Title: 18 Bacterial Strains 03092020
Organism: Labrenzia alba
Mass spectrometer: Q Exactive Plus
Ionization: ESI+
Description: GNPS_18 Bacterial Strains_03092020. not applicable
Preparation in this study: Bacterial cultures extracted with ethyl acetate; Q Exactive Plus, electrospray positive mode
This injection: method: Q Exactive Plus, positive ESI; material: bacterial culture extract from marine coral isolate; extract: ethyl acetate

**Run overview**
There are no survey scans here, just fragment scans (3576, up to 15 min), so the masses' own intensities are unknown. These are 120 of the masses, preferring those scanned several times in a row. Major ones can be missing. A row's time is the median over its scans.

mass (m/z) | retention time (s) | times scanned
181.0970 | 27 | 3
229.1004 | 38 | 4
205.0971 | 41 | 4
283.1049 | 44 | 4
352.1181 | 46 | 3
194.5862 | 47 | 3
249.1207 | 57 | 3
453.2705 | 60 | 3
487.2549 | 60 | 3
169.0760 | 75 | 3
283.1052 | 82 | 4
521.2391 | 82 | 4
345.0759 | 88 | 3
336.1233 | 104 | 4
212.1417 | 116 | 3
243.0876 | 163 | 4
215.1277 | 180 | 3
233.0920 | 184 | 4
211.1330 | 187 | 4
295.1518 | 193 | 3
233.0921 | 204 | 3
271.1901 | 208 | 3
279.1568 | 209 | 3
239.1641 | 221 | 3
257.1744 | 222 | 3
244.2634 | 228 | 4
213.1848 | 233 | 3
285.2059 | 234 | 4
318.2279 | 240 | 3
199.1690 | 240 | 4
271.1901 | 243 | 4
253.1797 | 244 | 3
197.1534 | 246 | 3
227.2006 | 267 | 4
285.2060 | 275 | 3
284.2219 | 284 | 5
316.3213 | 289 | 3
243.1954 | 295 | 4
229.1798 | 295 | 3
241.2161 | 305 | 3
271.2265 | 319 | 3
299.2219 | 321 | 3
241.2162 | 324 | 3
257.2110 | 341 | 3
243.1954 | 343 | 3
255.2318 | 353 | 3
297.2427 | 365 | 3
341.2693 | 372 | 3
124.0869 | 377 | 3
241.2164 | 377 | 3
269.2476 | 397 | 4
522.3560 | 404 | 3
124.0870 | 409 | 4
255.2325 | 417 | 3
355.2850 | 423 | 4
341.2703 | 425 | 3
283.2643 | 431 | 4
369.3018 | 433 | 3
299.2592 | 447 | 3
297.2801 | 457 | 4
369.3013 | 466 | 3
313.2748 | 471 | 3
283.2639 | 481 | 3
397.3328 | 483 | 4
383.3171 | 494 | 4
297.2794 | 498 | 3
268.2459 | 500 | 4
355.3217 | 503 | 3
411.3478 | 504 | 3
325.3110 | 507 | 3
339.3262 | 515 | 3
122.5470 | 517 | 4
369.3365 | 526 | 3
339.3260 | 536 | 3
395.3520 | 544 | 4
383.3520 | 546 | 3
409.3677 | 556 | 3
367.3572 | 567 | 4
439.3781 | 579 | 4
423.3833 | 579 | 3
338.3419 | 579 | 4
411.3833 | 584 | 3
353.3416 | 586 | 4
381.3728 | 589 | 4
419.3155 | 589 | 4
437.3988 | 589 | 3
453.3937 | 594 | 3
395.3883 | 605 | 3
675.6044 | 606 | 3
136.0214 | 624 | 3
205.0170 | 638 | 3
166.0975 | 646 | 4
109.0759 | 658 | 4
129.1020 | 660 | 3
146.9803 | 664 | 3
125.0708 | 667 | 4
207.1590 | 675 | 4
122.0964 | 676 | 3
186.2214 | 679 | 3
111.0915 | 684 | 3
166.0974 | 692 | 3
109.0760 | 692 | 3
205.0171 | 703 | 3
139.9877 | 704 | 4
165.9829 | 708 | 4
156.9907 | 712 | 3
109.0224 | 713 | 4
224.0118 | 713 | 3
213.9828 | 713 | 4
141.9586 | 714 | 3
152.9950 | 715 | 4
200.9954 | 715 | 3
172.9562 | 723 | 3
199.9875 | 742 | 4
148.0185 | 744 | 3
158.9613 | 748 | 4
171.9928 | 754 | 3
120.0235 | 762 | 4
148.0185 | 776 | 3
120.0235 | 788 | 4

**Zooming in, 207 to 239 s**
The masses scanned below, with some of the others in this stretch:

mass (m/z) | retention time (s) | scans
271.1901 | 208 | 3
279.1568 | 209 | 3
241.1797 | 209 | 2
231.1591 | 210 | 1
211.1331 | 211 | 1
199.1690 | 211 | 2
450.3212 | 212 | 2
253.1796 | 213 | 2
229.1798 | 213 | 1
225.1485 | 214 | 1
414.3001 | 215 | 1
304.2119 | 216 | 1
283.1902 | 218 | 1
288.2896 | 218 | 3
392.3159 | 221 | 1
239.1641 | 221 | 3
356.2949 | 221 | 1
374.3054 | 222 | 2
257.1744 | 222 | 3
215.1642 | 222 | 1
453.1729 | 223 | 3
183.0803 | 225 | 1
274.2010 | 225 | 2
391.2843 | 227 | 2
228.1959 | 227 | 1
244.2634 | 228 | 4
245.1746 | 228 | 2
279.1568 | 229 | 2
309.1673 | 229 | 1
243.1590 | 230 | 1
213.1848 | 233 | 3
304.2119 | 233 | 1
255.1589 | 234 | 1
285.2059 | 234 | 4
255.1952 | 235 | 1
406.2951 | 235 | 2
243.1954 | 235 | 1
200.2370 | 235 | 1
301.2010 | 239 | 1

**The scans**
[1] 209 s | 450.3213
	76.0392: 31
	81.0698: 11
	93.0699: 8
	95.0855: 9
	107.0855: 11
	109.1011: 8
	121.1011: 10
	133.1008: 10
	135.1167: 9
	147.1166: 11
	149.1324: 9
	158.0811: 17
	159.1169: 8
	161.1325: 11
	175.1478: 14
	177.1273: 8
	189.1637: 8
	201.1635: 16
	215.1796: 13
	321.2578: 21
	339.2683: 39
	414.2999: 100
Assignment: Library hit: Glycoursodeoxycholic acid; C26H43NO5; [M+H]+; CC(CCC(=O)NCC(=O)O)C1CCC2C3C(O)CC4CC(O)CCC4(C)C3CCC12C. The isomer glycodeoxycholic acid (CC(CCC(=O)NCC(=O)O)C1CCC2C3CCC4CC(O)CCC4(C)C3CC(O)C12C) fits about as well. Compound class: Steroids and steroid derivatives.
Peaks: 76.0392: C2H6NO2+; 81.0698: C6H9+; 93.0699: C7H9+; 95.0855: C7H11+; 107.0855: C8H11+; 109.1011: C8H13+; 121.1011: C9H13+; 133.1008: C10H13+; 135.1167: C10H15+; 147.1166: C11H15+; 149.1324: C11H17+; 158.0811: C7H12NO3+; 159.1169: C12H15+; 161.1325: C12H17+; 175.1478: C13H19+; 177.1273: C12H17O+; 189.1637: C14H21+; 201.1635: C15H21+; 215.1796: C16H23+; 321.2578: C24H33+; 339.2683: C24H35O+; 414.2999: C26H40NO3+ loss of 2 H2O

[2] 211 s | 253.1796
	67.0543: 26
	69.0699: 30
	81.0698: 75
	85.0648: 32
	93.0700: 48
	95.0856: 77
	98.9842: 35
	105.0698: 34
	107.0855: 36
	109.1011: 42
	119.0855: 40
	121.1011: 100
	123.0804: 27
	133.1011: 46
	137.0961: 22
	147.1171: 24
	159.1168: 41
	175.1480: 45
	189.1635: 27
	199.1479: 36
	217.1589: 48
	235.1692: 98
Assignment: Ion C15H25O3+, likely [M+H]+ of C15H24O3; structure open.
Candidates for C15H24O3 [M+H]+, with the chance of each: 0.15 tricinonoic acid, C=C(C=CC(CCC(C)=O)C(C)C)CCC(=O)O; 0.08 7-methylidene-10-oxo-4-propan-2-ylundec-5-enoic acid, C=C(C=CC(CCC(=O)O)C(C)C)CCC(C)=O; 0.77 other
Peaks: 67.0543: C5H7+ loss of C10H18O3; 69.0699: C5H9+ loss of C10H16O3; 81.0698: C6H9+ loss of C9H16O3; 85.0648: C5H9O+ loss of C10H16O2; 93.0700: C7H9+ loss of C8H16O3; 95.0856: C7H11+ loss of C8H14O3; 105.0698: C8H9+ loss of C7H16O3; 107.0855: C8H11+ loss of C7H14O3; 109.1011: C8H13+ loss of C7H12O3; 119.0855: C9H11+ loss of C6H14O3; 121.1011: C9H13+ loss of C6H12O3; 123.0804: C8H11O+ loss of C7H14O2; 133.1011: C10H13+ loss of C5H12O3; 137.0961: C9H13O+ loss of C6H12O2; 147.1171: C11H15+ loss of C4H10O3; 159.1168: C12H15+; 175.1480: C13H19+ loss of C2H6O3; 189.1635: C14H21+ loss of CH2O2 + H2O; 199.1479: C15H19+ loss of 3 H2O; 217.1589: C15H21O+ loss of 2 H2O; 235.1692: C15H23O2+ loss of H2O

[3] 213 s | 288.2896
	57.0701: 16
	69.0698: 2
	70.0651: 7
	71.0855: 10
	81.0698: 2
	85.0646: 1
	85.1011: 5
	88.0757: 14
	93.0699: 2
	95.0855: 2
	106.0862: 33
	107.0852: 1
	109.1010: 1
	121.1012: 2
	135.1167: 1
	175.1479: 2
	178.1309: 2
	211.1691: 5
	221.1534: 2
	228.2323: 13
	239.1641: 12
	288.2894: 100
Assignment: Ion formula C17H38NO2+; adduct and structure open.
Peaks: 57.0701: C4H9+; 69.0698: C5H9+; 71.0855: C5H11+; 81.0698: C6H9+; 85.1011: C6H13+; 93.0699: C7H9+; 95.0855: C7H11+; 107.0852: C8H11+; 121.1012: C9H13+; 228.2323: C14H30NO+ loss of C3H8O; 288.2894: C17H38NO2+ (precursor)

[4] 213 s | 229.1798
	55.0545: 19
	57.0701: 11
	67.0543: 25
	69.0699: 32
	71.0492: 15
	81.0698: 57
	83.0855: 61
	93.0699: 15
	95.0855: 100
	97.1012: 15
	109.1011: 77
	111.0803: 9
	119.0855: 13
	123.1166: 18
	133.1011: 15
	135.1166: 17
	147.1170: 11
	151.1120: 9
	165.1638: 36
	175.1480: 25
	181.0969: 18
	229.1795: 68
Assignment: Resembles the [M+H-H2O]+ spectrum of Dodecanedioic acid (O=C(O)CCCCCCCCCCC(=O)O, m/z 213.1485); the precursor differs by +CH4. 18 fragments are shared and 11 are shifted. That gives C13H25O3+. Treat the relationship as a lead only.
Peaks: 55.0545: C4H7+ loss of C9H18O3; 57.0701: C4H9+ loss of C9H16O3; 67.0543: C5H7+ loss of C8H18O3; 69.0699: C5H9+ loss of C8H16O3; 71.0492: C4H7O+ loss of C9H18O2; 81.0698: C6H9+ loss of C7H16O3; 83.0855: C6H11+ loss of C7H14O3; 93.0699: C7H9+; 95.0855: C7H11+ loss of C6H14O3; 97.1012: C7H13+ loss of C6H12O3; 109.1011: C8H13+ loss of C5H12O3; 111.0803: C7H11O+ loss of C6H14O2; 123.1166: C9H15+ loss of C4H10O3; 133.1011: C10H13+; 135.1166: C10H15+; 147.1170: C11H15+; 165.1638: C12H21+ loss of CH2O2 + H2O; 175.1480: C13H19+ loss of 3 H2O; 229.1795: C13H25O3+ (precursor)

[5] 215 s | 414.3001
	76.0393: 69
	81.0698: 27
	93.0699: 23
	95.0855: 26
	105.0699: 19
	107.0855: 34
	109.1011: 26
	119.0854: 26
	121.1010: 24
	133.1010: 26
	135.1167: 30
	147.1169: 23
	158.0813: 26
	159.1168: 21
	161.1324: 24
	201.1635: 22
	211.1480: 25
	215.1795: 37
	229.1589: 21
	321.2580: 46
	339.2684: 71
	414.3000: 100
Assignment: Appears at about the same time as scan 1, and together they fit one molecule, C26H43NO5, as [M+H]+ there and [M+H-2H2O]+ here. That would make the ion C26H40NO3+.
Peaks: 76.0393: C2H6NO2+; 81.0698: C6H9+; 93.0699: C7H9+; 95.0855: C7H11+; 105.0699: C8H9+; 107.0855: C8H11+; 109.1011: C8H13+; 119.0854: C9H11+; 121.1010: C9H13+; 133.1010: C10H13+; 135.1167: C10H15+; 147.1169: C11H15+; 158.0813: C7H12NO3+; 159.1168: C12H15+; 161.1324: C12H17+; 201.1635: C15H21+; 211.1480: C16H19+; 215.1795: C16H23+ loss of C10H17NO3; 229.1589: C16H21O+ loss of C10H19NO2; 321.2580: C24H33+ loss of C2H7NO3; 339.2684: C24H35O+ loss of C2H5NO2; 414.3000: C26H40NO3+ (precursor)

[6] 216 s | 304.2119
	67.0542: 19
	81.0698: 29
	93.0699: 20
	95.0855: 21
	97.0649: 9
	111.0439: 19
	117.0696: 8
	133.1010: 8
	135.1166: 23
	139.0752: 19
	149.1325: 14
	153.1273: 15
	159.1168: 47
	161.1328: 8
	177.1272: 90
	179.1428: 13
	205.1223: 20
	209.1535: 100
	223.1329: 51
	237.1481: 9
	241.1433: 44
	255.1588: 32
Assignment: Ion C15H30NO5+, likely [M+NH4]+ of C15H26O5; structure open.
Peaks: 67.0542: C5H7+; 81.0698: C6H9+; 93.0699: C7H9+; 95.0855: C7H11+; 97.0649: C6H9O+; 111.0439: C6H7O2+; 117.0696: C9H9+; 133.1010: C10H13+; 135.1166: C10H15+; 139.0752: C8H11O2+; 149.1325: C11H17+; 153.1273: C10H17O+ loss of C5H13NO4; 159.1168: C12H15+; 161.1328: C12H17+; 177.1272: C12H17O+; 179.1428: C12H19O+; 205.1223: C13H17O2+; 209.1535: C13H21O2+; 223.1329: C13H19O3+; 237.1481: C14H21O3+; 241.1433: C13H21O4+; 255.1588: C14H23O4+

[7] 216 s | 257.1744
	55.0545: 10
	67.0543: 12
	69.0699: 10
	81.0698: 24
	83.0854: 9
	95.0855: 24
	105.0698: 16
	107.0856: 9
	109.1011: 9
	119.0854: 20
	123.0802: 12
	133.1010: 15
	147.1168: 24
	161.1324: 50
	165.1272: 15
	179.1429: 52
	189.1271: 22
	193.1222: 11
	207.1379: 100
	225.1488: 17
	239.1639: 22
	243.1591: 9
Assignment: Ion C14H25O4+, likely [M+H]+ of C14H24O4; structure open.
Peaks: 55.0545: C4H7+; 67.0543: C5H7+ loss of C9H18O4; 69.0699: C5H9+ loss of C9H16O4; 81.0698: C6H9+ loss of C8H16O4; 83.0854: C6H11+ loss of C8H14O4; 95.0855: C7H11+ loss of C7H14O4; 105.0698: C8H9+; 107.0856: C8H11+ loss of C6H14O4; 109.1011: C8H13+ loss of C6H12O4; 119.0854: C9H11+; 123.0802: C8H11O+ loss of C6H14O3; 133.1010: C10H13+; 147.1168: C11H15+; 161.1324: C12H17+; 165.1272: C11H17O+ loss of C3H8O3; 179.1429: C12H19O+ loss of C2H6O3; 189.1271: C13H17O+; 193.1222: C12H17O2+; 207.1379: C13H19O2+; 225.1488: C13H21O3+ loss of CH4O; 239.1639: C14H23O3+ loss of H2O; 243.1591: C13H23O4+ loss of CH2

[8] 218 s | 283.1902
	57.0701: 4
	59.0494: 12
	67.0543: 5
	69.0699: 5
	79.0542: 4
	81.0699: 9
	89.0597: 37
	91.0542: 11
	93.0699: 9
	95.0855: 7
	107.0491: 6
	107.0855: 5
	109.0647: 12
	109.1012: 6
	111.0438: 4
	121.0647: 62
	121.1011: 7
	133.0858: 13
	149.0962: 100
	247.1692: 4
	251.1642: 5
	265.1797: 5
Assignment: Ion C16H27O4+, likely [M+H]+ of C16H26O4; structure open.
Peaks: 57.0701: C4H9+; 59.0494: C3H7O+; 67.0543: C5H7+; 69.0699: C5H9+; 79.0542: C6H7+; 81.0699: C6H9+; 91.0542: C7H7+ loss of C9H20O4; 93.0699: C7H9+ loss of C9H18O4; 95.0855: C7H11+ loss of C9H16O4; 107.0491: C7H7O+ loss of C9H20O3; 107.0855: C8H11+ loss of C8H16O4; 109.0647: C7H9O+ loss of C9H18O3; 109.1012: C8H13+ loss of C8H14O4; 111.0438: C6H7O2+ loss of C10H20O2; 121.0647: C8H9O+ loss of C8H18O3; 121.1011: C9H13+ loss of C7H14O4; 149.0962: C10H13O+ loss of C6H14O3; 247.1692: C16H23O2+ loss of 2 H2O; 251.1642: C15H23O3+ loss of CH4O; 265.1797: C16H25O3+ loss of H2O

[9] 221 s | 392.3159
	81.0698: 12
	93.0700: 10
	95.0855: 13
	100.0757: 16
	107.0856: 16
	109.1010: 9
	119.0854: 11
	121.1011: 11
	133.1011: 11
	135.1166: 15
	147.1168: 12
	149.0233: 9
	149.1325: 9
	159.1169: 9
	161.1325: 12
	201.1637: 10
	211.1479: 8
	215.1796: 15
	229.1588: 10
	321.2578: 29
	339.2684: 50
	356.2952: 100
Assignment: Ion formula C24H42NO3+; adduct and structure open. Class: Steroids and steroid derivatives.
Peaks: 81.0698: C6H9+; 93.0700: C7H9+; 95.0855: C7H11+; 100.0757: C5H10NO+; 107.0856: C8H11+; 109.1010: C8H13+; 119.0854: C9H11+; 121.1011: C9H13+; 133.1011: C10H13+; 135.1166: C10H15+; 147.1168: C11H15+; 149.0233: C8H5O3+; 149.1325: C11H17+; 159.1169: C12H15+; 161.1325: C12H17+; 201.1637: C15H21+ loss of C9H21NO3; 211.1479: C16H19+; 215.1796: C16H23+ loss of C8H19NO3; 321.2578: C24H33+; 339.2684: C24H35O+ loss of 2 H2O + NH3; 356.2952: C24H38NO+ loss of 2 H2O

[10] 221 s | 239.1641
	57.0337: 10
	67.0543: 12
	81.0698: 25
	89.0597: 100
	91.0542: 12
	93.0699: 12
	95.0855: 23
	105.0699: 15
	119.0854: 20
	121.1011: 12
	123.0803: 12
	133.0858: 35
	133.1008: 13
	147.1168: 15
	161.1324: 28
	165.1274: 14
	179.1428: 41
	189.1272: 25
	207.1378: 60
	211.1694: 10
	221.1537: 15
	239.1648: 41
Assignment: Elutes with scan 7, and the two masses fit one molecule, C14H24O4, as [M+H]+ there and [M+H-H2O]+ here. The ion is then C14H23O3+.
Peaks: 57.0337: C3H5O+ loss of C11H18O2; 67.0543: C5H7+ loss of C9H16O3; 81.0698: C6H9+ loss of C8H14O3; 91.0542: C7H7+ loss of C7H16O3; 93.0699: C7H9+ loss of C7H14O3; 95.0855: C7H11+ loss of C7H12O3; 105.0699: C8H9+ loss of C6H14O3; 119.0854: C9H11+ loss of C5H12O3; 121.1011: C9H13+ loss of C5H10O3; 123.0803: C8H11O+ loss of C6H12O2; 133.1008: C10H13+ loss of C4H10O3; 147.1168: C11H15+ loss of C3H8O3; 161.1324: C12H17+ loss of C2H6O3; 165.1274: C11H17O+ loss of C3H6O2; 179.1428: C12H19O+ loss of C2H4O2; 189.1272: C13H17O+; 207.1378: C13H19O2+ loss of CH4O; 211.1694: C13H23O2+ loss of CO; 221.1537: C14H21O2+ loss of H2O; 239.1648: C14H23O3+ (precursor)

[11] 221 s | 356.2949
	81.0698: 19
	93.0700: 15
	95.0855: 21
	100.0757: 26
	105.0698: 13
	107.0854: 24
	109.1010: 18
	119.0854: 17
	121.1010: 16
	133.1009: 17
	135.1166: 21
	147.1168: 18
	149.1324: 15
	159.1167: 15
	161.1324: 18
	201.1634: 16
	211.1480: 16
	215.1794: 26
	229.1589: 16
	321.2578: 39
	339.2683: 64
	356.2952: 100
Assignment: Ion formula C24H38NO+; adduct and structure open. Class: Steroids and steroid derivatives.
Peaks: 81.0698: C6H9+; 93.0700: C7H9+; 95.0855: C7H11+; 100.0757: C5H10NO+; 105.0698: C8H9+; 107.0854: C8H11+; 109.1010: C8H13+; 119.0854: C9H11+; 121.1010: C9H13+; 133.1009: C10H13+; 135.1166: C10H15+; 147.1168: C11H15+; 149.1324: C11H17+; 159.1167: C12H15+ loss of C12H23NO; 161.1324: C12H17+ loss of C12H21NO; 201.1634: C15H21+ loss of C9H17NO; 211.1480: C16H19+ loss of C8H19NO; 215.1794: C16H23+ loss of C8H15NO; 229.1589: C16H21O+ loss of C8H17N; 321.2578: C24H33+ loss of H2O + NH3; 339.2683: C24H35O+ loss of NH3; 356.2952: C24H38NO+ (precursor)

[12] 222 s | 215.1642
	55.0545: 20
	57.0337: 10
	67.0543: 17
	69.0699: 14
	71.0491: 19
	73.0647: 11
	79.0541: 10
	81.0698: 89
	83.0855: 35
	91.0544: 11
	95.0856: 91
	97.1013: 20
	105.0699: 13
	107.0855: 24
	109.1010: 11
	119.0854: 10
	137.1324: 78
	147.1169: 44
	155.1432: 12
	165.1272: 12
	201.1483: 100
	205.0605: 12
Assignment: Ion C12H23O3+, likely [M+H]+ of C12H22O3; structure open.
Peaks: 55.0545: C4H7+ loss of C8H16O3; 57.0337: C3H5O+ loss of C9H18O2; 67.0543: C5H7+ loss of C7H16O3; 69.0699: C5H9+ loss of C7H14O3; 71.0491: C4H7O+ loss of C8H16O2; 73.0647: C4H9O+ loss of C8H14O2; 79.0541: C6H7+; 81.0698: C6H9+ loss of C6H14O3; 83.0855: C6H11+ loss of C6H12O3; 91.0544: C7H7+; 95.0856: C7H11+ loss of C5H12O3; 97.1013: C7H13+ loss of C5H10O3; 105.0699: C8H9+; 107.0855: C8H11+; 109.1010: C8H13+ loss of C4H10O3; 119.0854: C9H11+; 137.1324: C10H17+ loss of C2H6O3; 147.1169: C11H15+; 155.1432: C10H19O+ loss of C2H4O2; 165.1272: C11H17O+; 201.1483: C11H21O3+ loss of CH2

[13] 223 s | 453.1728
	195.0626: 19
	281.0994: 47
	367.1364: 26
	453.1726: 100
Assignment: Tentatively CC1CC(=O)OC(C)CC(=O)OC(C)CC(=O)OC(C)CC(=O)OC(C)CC(=O)O1 (C20H30O10, [M+Na]+). Class: Carboxylic acids and derivatives.
Candidates for C20H30O10 [M+Na]+, with the chance of each: 0.51 CC1CC(=O)OC(C)CC(=O)OC(C)CC(=O)OC(C)CC(=O)OC(C)CC(=O)O1; 0.04 CCC1OC(=O)C(CC)OC(=O)C(CC)OC(=O)C(CC)OC(=O)C(CC)OC1=O; 0.45 other
Peaks: 195.0626: C8H12NaO4+; 281.0994: C12H18NaO6+ loss of C8H12O4; 367.1364: C16H24NaO8+ loss of C4H6O2; 453.1726: C20H30NaO10+ (precursor)

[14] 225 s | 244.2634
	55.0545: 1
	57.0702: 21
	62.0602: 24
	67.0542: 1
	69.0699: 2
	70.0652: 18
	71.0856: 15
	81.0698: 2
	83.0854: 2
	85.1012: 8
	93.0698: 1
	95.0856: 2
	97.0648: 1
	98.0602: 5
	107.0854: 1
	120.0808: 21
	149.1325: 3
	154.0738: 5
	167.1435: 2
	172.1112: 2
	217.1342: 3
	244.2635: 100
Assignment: Ion C15H34NO+, likely [M+H]+ of C15H33NO; structure open.
Peaks: 55.0545: C4H7+; 57.0702: C4H9+ loss of C11H25NO; 62.0602: C2H8NO+ loss of C13H26; 69.0699: C5H9+; 70.0652: C4H8N+; 71.0856: C5H11+ loss of C10H23NO; 81.0698: C6H9+; 83.0854: C6H11+; 85.1012: C6H13+ loss of C9H21NO; 95.0856: C7H11+; 244.2635: C15H34NO+ (precursor)

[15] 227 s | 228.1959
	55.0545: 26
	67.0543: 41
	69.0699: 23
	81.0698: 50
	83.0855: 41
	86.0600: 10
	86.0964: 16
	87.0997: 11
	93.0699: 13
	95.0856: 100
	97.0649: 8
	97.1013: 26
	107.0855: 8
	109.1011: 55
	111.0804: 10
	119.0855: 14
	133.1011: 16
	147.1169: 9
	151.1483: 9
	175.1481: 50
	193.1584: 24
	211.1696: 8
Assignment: Ion formula C13H26NO2+; adduct and structure open. Class: Fatty Acyls.
Peaks: 55.0545: C4H7+ loss of C9H19NO2; 67.0543: C5H7+ loss of C8H19NO2; 69.0699: C5H9+ loss of C8H17NO2; 81.0698: C6H9+ loss of C7H17NO2; 83.0855: C6H11+ loss of C7H15NO2; 86.0600: C4H8NO+ loss of C9H18O; 86.0964: C5H12N+ loss of C8H14O2; 93.0699: C7H9+; 95.0856: C7H11+ loss of C6H15NO2; 97.0649: C6H9O+ loss of C7H17NO; 97.1013: C7H13+ loss of C6H13NO2; 107.0855: C8H11+; 109.1011: C8H13+ loss of C5H13NO2; 111.0804: C7H11O+ loss of C6H15NO; 119.0855: C9H11+; 133.1011: C10H13+; 147.1169: C11H15+; 151.1483: C11H19+ loss of C2H7NO2; 175.1481: C13H19+ loss of 2 H2O + NH3; 193.1584: C13H21O+ loss of H2O + NH3; 211.1696: C13H23O2+ loss of NH3

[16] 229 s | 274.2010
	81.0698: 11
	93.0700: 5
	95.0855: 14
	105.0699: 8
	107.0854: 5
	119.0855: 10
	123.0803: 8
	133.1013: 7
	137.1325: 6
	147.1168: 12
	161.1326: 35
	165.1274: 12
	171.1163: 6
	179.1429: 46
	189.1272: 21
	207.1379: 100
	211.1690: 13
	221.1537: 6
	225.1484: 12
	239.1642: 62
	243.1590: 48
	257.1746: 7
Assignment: This mass peaks at the same time as that of scan 7, and together they fit one molecule, C14H24O4, as [M+H]+ there and [M+NH4]+ here. So this ion is probably C14H28NO4+.
Peaks: 81.0698: C6H9+ loss of C8H19NO4; 93.0700: C7H9+; 95.0855: C7H11+ loss of C7H17NO4; 105.0699: C8H9+; 107.0854: C8H11+; 119.0855: C9H11+; 123.0803: C8H11O+; 133.1013: C10H13+; 137.1325: C10H17+ loss of C4H11NO4; 147.1168: C11H15+; 161.1326: C12H17+; 165.1274: C11H17O+; 171.1163: C13H15+; 179.1429: C12H19O+; 189.1272: C13H17O+; 207.1379: C13H19O2+; 211.1690: C13H23O2+ loss of CH5NO2; 221.1537: C14H21O2+ loss of 2 H2O + NH3; 225.1484: C13H21O3+; 239.1642: C14H23O3+ loss of H2O + NH3; 243.1590: C13H23O4+ loss of CH5N; 257.1746: C14H25O4+ loss of NH3

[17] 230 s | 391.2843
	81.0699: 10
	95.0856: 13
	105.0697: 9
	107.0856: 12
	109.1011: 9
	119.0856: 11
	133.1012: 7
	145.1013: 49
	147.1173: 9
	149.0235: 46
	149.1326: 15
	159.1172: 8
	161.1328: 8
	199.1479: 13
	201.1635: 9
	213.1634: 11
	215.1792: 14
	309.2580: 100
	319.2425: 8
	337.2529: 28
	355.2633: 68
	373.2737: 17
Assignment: C24H38O4, seen as [M+H]+. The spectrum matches 12-Ketolithocholic acid, CC(CCC(=O)O)C1CCC2C3CCC4CC(O)CCC4(C)C3CC(=O)C12C (MSI level 2). Compound class: Lipids and lipid-like molecules > Steroids and steroid derivatives.
Peaks: 81.0699: C6H9+; 95.0856: C7H11+; 105.0697: C8H9+; 107.0856: C8H11+; 109.1011: C8H13+; 119.0856: C9H11+; 133.1012: C10H13+; 145.1013: C11H13+; 147.1173: C11H15+; 149.1326: C11H17+; 159.1172: C12H15+; 161.1328: C12H17+; 199.1479: C15H19+ loss of C9H20O4; 201.1635: C15H21+ loss of C9H18O4; 213.1634: C16H21+ loss of C8H18O4; 215.1792: C16H23+ loss of C8H16O4; 309.2580: C23H33+; 319.2425: C24H31+; 337.2529: C24H33O+ loss of 3 H2O; 355.2633: C24H35O2+ loss of 2 H2O; 373.2737: C24H37O3+ loss of H2O

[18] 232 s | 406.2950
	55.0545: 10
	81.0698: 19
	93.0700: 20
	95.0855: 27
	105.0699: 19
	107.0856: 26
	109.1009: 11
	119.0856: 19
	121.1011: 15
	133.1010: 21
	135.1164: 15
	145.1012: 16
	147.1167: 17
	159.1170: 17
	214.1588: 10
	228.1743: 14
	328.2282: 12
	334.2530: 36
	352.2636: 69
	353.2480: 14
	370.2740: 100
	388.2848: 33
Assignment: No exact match. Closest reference: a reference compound, CC(CCC(=O)O)C1CCC2C3C(=O)C(O)C4CC(O)CCC4(C)C3CCC12C ([M+H]+ 407.2792), shifted by -0.9840 (+HN -O). (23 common, 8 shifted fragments) Formula C24H39NO4, [M+H]+. The link is tentative.
Peaks: 81.0698: C6H9+; 93.0700: C7H9+; 95.0855: C7H11+; 105.0699: C8H9+; 107.0856: C8H11+; 109.1009: C8H13+; 119.0856: C9H11+; 121.1011: C9H13+; 133.1010: C10H13+; 135.1164: C10H15+; 145.1012: C11H13+; 147.1167: C11H15+; 159.1170: C12H15+; 214.1588: C15H20N+ loss of C9H20O4; 228.1743: C16H22N+ loss of C8H18O4; 334.2530: C24H32N+; 352.2636: C24H34NO+ loss of 3 H2O; 353.2480: C24H33O2+ loss of 2 H2O + NH3; 370.2740: C24H36NO2+ loss of 2 H2O; 388.2848: C24H38NO3+ loss of H2O

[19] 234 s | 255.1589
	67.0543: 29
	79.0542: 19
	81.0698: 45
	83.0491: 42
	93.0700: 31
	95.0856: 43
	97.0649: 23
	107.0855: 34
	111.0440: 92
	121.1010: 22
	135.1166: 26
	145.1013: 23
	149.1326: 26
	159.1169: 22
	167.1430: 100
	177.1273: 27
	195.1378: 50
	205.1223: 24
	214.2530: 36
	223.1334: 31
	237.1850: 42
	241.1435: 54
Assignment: Ion formula C14H23O4+; adduct and structure open. Possibly formed in the source.
Peaks: 67.0543: C5H7+ loss of C9H16O4; 79.0542: C6H7+ loss of C8H16O4; 81.0698: C6H9+ loss of C8H14O4; 83.0491: C5H7O+ loss of C9H16O3; 93.0700: C7H9+ loss of C7H14O4; 95.0856: C7H11+ loss of C7H12O4; 97.0649: C6H9O+ loss of C8H14O3; 107.0855: C8H11+ loss of C6H12O4; 111.0440: C6H7O2+ loss of C8H16O2; 121.1010: C9H13+ loss of C5H10O4; 135.1166: C10H15+ loss of C4H8O4; 145.1013: C11H13+; 149.1326: C11H17+ loss of C3H6O4; 159.1169: C12H15+; 167.1430: C11H19O+ loss of C3H4O3; 177.1273: C12H17O+ loss of C2H6O3; 195.1378: C12H19O2+ loss of C2H4O2; 205.1223: C13H17O2+; 223.1334: C13H19O3+ loss of CH4O; 241.1435: C13H21O4+ loss of CH2

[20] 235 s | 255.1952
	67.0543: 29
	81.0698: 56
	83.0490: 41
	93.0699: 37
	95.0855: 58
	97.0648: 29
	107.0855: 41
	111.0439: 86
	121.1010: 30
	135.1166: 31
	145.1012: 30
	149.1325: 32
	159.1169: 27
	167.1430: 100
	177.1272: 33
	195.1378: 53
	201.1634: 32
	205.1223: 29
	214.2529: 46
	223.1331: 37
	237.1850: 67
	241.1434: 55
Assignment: Ion formula C15H27O3+; adduct and structure open.
Peaks: 67.0543: C5H7+ loss of C10H20O3; 81.0698: C6H9+ loss of C9H18O3; 83.0490: C5H7O+ loss of C10H20O2; 93.0699: C7H9+ loss of C8H18O3; 95.0855: C7H11+ loss of C8H16O3; 97.0648: C6H9O+ loss of C9H18O2; 107.0855: C8H11+ loss of C7H16O3; 111.0439: C6H7O2+ loss of C9H20O; 121.1010: C9H13+ loss of C6H14O3; 135.1166: C10H15+ loss of C5H12O3; 149.1325: C11H17+ loss of C4H10O3; 159.1169: C12H15+; 167.1430: C11H19O+ loss of C4H8O2; 177.1272: C12H17O+; 195.1378: C12H19O2+ loss of C3H8O; 201.1634: C15H21+ loss of 3 H2O; 237.1850: C15H25O2+ loss of H2O

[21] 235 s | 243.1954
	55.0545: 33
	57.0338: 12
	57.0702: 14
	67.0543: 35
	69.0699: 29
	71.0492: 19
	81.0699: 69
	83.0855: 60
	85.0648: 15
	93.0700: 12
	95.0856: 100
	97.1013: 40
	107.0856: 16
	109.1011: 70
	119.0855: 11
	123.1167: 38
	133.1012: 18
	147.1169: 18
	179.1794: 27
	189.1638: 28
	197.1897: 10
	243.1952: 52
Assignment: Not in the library, but it fragments like FA 18:2;O offset by -54.0470 = -C4H6. 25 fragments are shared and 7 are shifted. That gives C14H26O3 ([M+H]+). Treat the relationship as a lead only.
Peaks: 55.0545: C4H7+ loss of C10H20O3; 57.0338: C3H5O+ loss of C11H22O2; 57.0702: C4H9+ loss of C10H18O3; 67.0543: C5H7+ loss of C9H20O3; 69.0699: C5H9+ loss of C9H18O3; 71.0492: C4H7O+ loss of C10H20O2; 81.0699: C6H9+ loss of C8H18O3; 83.0855: C6H11+ loss of C8H16O3; 85.0648: C5H9O+ loss of C9H18O2; 93.0700: C7H9+; 95.0856: C7H11+ loss of C7H16O3; 97.1013: C7H13+ loss of C7H14O3; 107.0856: C8H11+; 109.1011: C8H13+ loss of C6H14O3; 119.0855: C9H11+; 123.1167: C9H15+ loss of C5H12O3; 133.1012: C10H13+; 147.1169: C11H15+; 189.1638: C14H21+ loss of 3 H2O; 243.1952: C14H27O3+ (precursor)

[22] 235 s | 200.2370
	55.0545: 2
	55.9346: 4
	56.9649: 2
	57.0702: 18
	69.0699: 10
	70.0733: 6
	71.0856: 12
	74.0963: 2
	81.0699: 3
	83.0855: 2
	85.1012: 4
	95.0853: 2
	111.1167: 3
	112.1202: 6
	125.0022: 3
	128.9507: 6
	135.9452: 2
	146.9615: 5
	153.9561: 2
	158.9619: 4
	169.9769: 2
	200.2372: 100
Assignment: Ion formula C13H30N+; adduct and structure open. Class: Organonitrogen compounds.
Peaks: 55.0545: C4H7+; 57.0702: C4H9+ loss of C9H21N; 69.0699: C5H9+; 71.0856: C5H11+ loss of C8H19N; 74.0963: C4H12N+ loss of C9H18; 83.0855: C6H11+; 85.1012: C6H13+ loss of C7H17N; 200.2372: C13H30N+ (precursor)

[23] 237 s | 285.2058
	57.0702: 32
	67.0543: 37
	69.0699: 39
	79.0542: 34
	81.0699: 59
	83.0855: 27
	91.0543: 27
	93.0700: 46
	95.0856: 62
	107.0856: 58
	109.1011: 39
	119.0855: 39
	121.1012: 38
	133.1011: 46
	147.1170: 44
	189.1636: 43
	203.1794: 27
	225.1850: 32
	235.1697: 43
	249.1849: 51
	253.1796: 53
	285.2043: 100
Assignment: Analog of Nephromopsic acid (CCCCCCCCCCCCCC1OC(=O)C(C)C1C(=O)O); mass difference -42.0470, -C3H6. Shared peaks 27, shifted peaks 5. Ion C16H29O4+, neutral C16H28O4. The scaffold is a hypothesis.
Peaks: 57.0702: C4H9+; 67.0543: C5H7+; 69.0699: C5H9+; 79.0542: C6H7+; 81.0699: C6H9+; 83.0855: C6H11+; 91.0543: C7H7+; 93.0700: C7H9+ loss of C9H20O4; 95.0856: C7H11+ loss of C9H18O4; 107.0856: C8H11+ loss of C8H18O4; 109.1011: C8H13+ loss of C8H16O4; 119.0855: C9H11+; 121.1012: C9H13+ loss of C7H16O4; 133.1011: C10H13+; 147.1170: C11H15+; 189.1636: C14H21+; 203.1794: C15H23+; 249.1849: C16H25O2+ loss of 2 H2O; 285.2043: C16H29O4+ (precursor)

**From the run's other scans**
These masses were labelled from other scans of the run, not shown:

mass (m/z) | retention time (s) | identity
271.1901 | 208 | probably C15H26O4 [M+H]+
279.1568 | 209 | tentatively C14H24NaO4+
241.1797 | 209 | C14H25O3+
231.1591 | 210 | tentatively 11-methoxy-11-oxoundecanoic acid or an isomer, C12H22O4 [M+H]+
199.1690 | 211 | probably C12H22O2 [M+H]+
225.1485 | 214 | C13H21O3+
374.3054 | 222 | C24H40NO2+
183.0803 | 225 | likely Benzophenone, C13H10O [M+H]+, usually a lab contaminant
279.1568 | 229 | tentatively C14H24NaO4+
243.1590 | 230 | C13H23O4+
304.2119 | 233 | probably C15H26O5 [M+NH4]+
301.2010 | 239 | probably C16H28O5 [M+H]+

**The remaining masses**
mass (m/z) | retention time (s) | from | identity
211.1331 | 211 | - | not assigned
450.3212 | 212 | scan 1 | putatively Glycoursodeoxycholic acid or an isomer, C26H43NO5 [M+H]+
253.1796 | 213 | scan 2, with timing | probably [M+H-H2O]+ of the molecule that gives 271.1901 (C15H26O4)
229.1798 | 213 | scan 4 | C13H25O3+
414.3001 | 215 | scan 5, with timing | probably [M+H-2H2O]+ of the molecule that gives 450.3212 (putatively Glycoursodeoxycholic acid or an isomer)
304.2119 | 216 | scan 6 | probably C15H26O5 [M+NH4]+
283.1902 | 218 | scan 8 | probably C16H26O4 [M+H]+
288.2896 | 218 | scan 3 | C17H38NO2+
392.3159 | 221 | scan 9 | C24H42NO3+
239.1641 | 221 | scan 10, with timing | probably [M+H-H2O]+ of the molecule that gives 257.1744 (C14H24O4)
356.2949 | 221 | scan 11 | C24H38NO+
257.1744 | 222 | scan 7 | probably C14H24O4 [M+H]+
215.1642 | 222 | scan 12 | probably C12H22O3 [M+H]+
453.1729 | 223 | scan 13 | tentatively CC1CC(=O)OC(C)CC(=O)OC(C)CC(=O)OC(C)CC(=O)OC(C)CC(=O)O1, C20H30O10 [M+Na]+, usually a lab contaminant
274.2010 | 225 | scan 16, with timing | probably [M+NH4]+ of the molecule that gives 257.1744 (C14H24O4)
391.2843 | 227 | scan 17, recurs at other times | putatively 12-Ketolithocholic acid, C24H38O4 [M+H]+ (perhaps background, or a peak's tail)
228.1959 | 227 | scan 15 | C13H26NO2+
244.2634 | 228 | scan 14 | probably C15H33NO [M+H]+
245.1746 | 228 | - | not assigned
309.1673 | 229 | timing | probably [M+Na]+ of the molecule that gives 304.2119 (C15H26O5)
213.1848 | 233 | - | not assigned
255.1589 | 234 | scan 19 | C14H23O4+
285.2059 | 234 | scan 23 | C16H29O4+
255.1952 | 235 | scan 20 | C15H27O3+
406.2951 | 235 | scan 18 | probably C24H39NO4 [M+H]+
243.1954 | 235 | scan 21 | probably C14H26O3 [M+H]+
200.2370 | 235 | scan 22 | C13H30N+

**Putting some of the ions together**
- At 208 s, 2 masses probably come from one molecule, C15H26O4: 271.1901 [M+H]+ and 253.1796 [M+H-H2O]+.
- At 212 s, 2 masses probably come from one molecule, putatively Glycoursodeoxycholic acid or an isomer (C26H43NO5): 450.3212 [M+H]+ and 414.3001 [M+H-2H2O]+.
- At 222 s, 3 masses probably come from one molecule, C14H24O4: 257.1744 [M+H]+, 274.2010 [M+NH4]+ and 239.1641 [M+H-H2O]+.
- At 233 s, 2 masses probably come from one molecule, C15H26O5: 304.2119 [M+NH4]+ and 309.1673 [M+Na]+.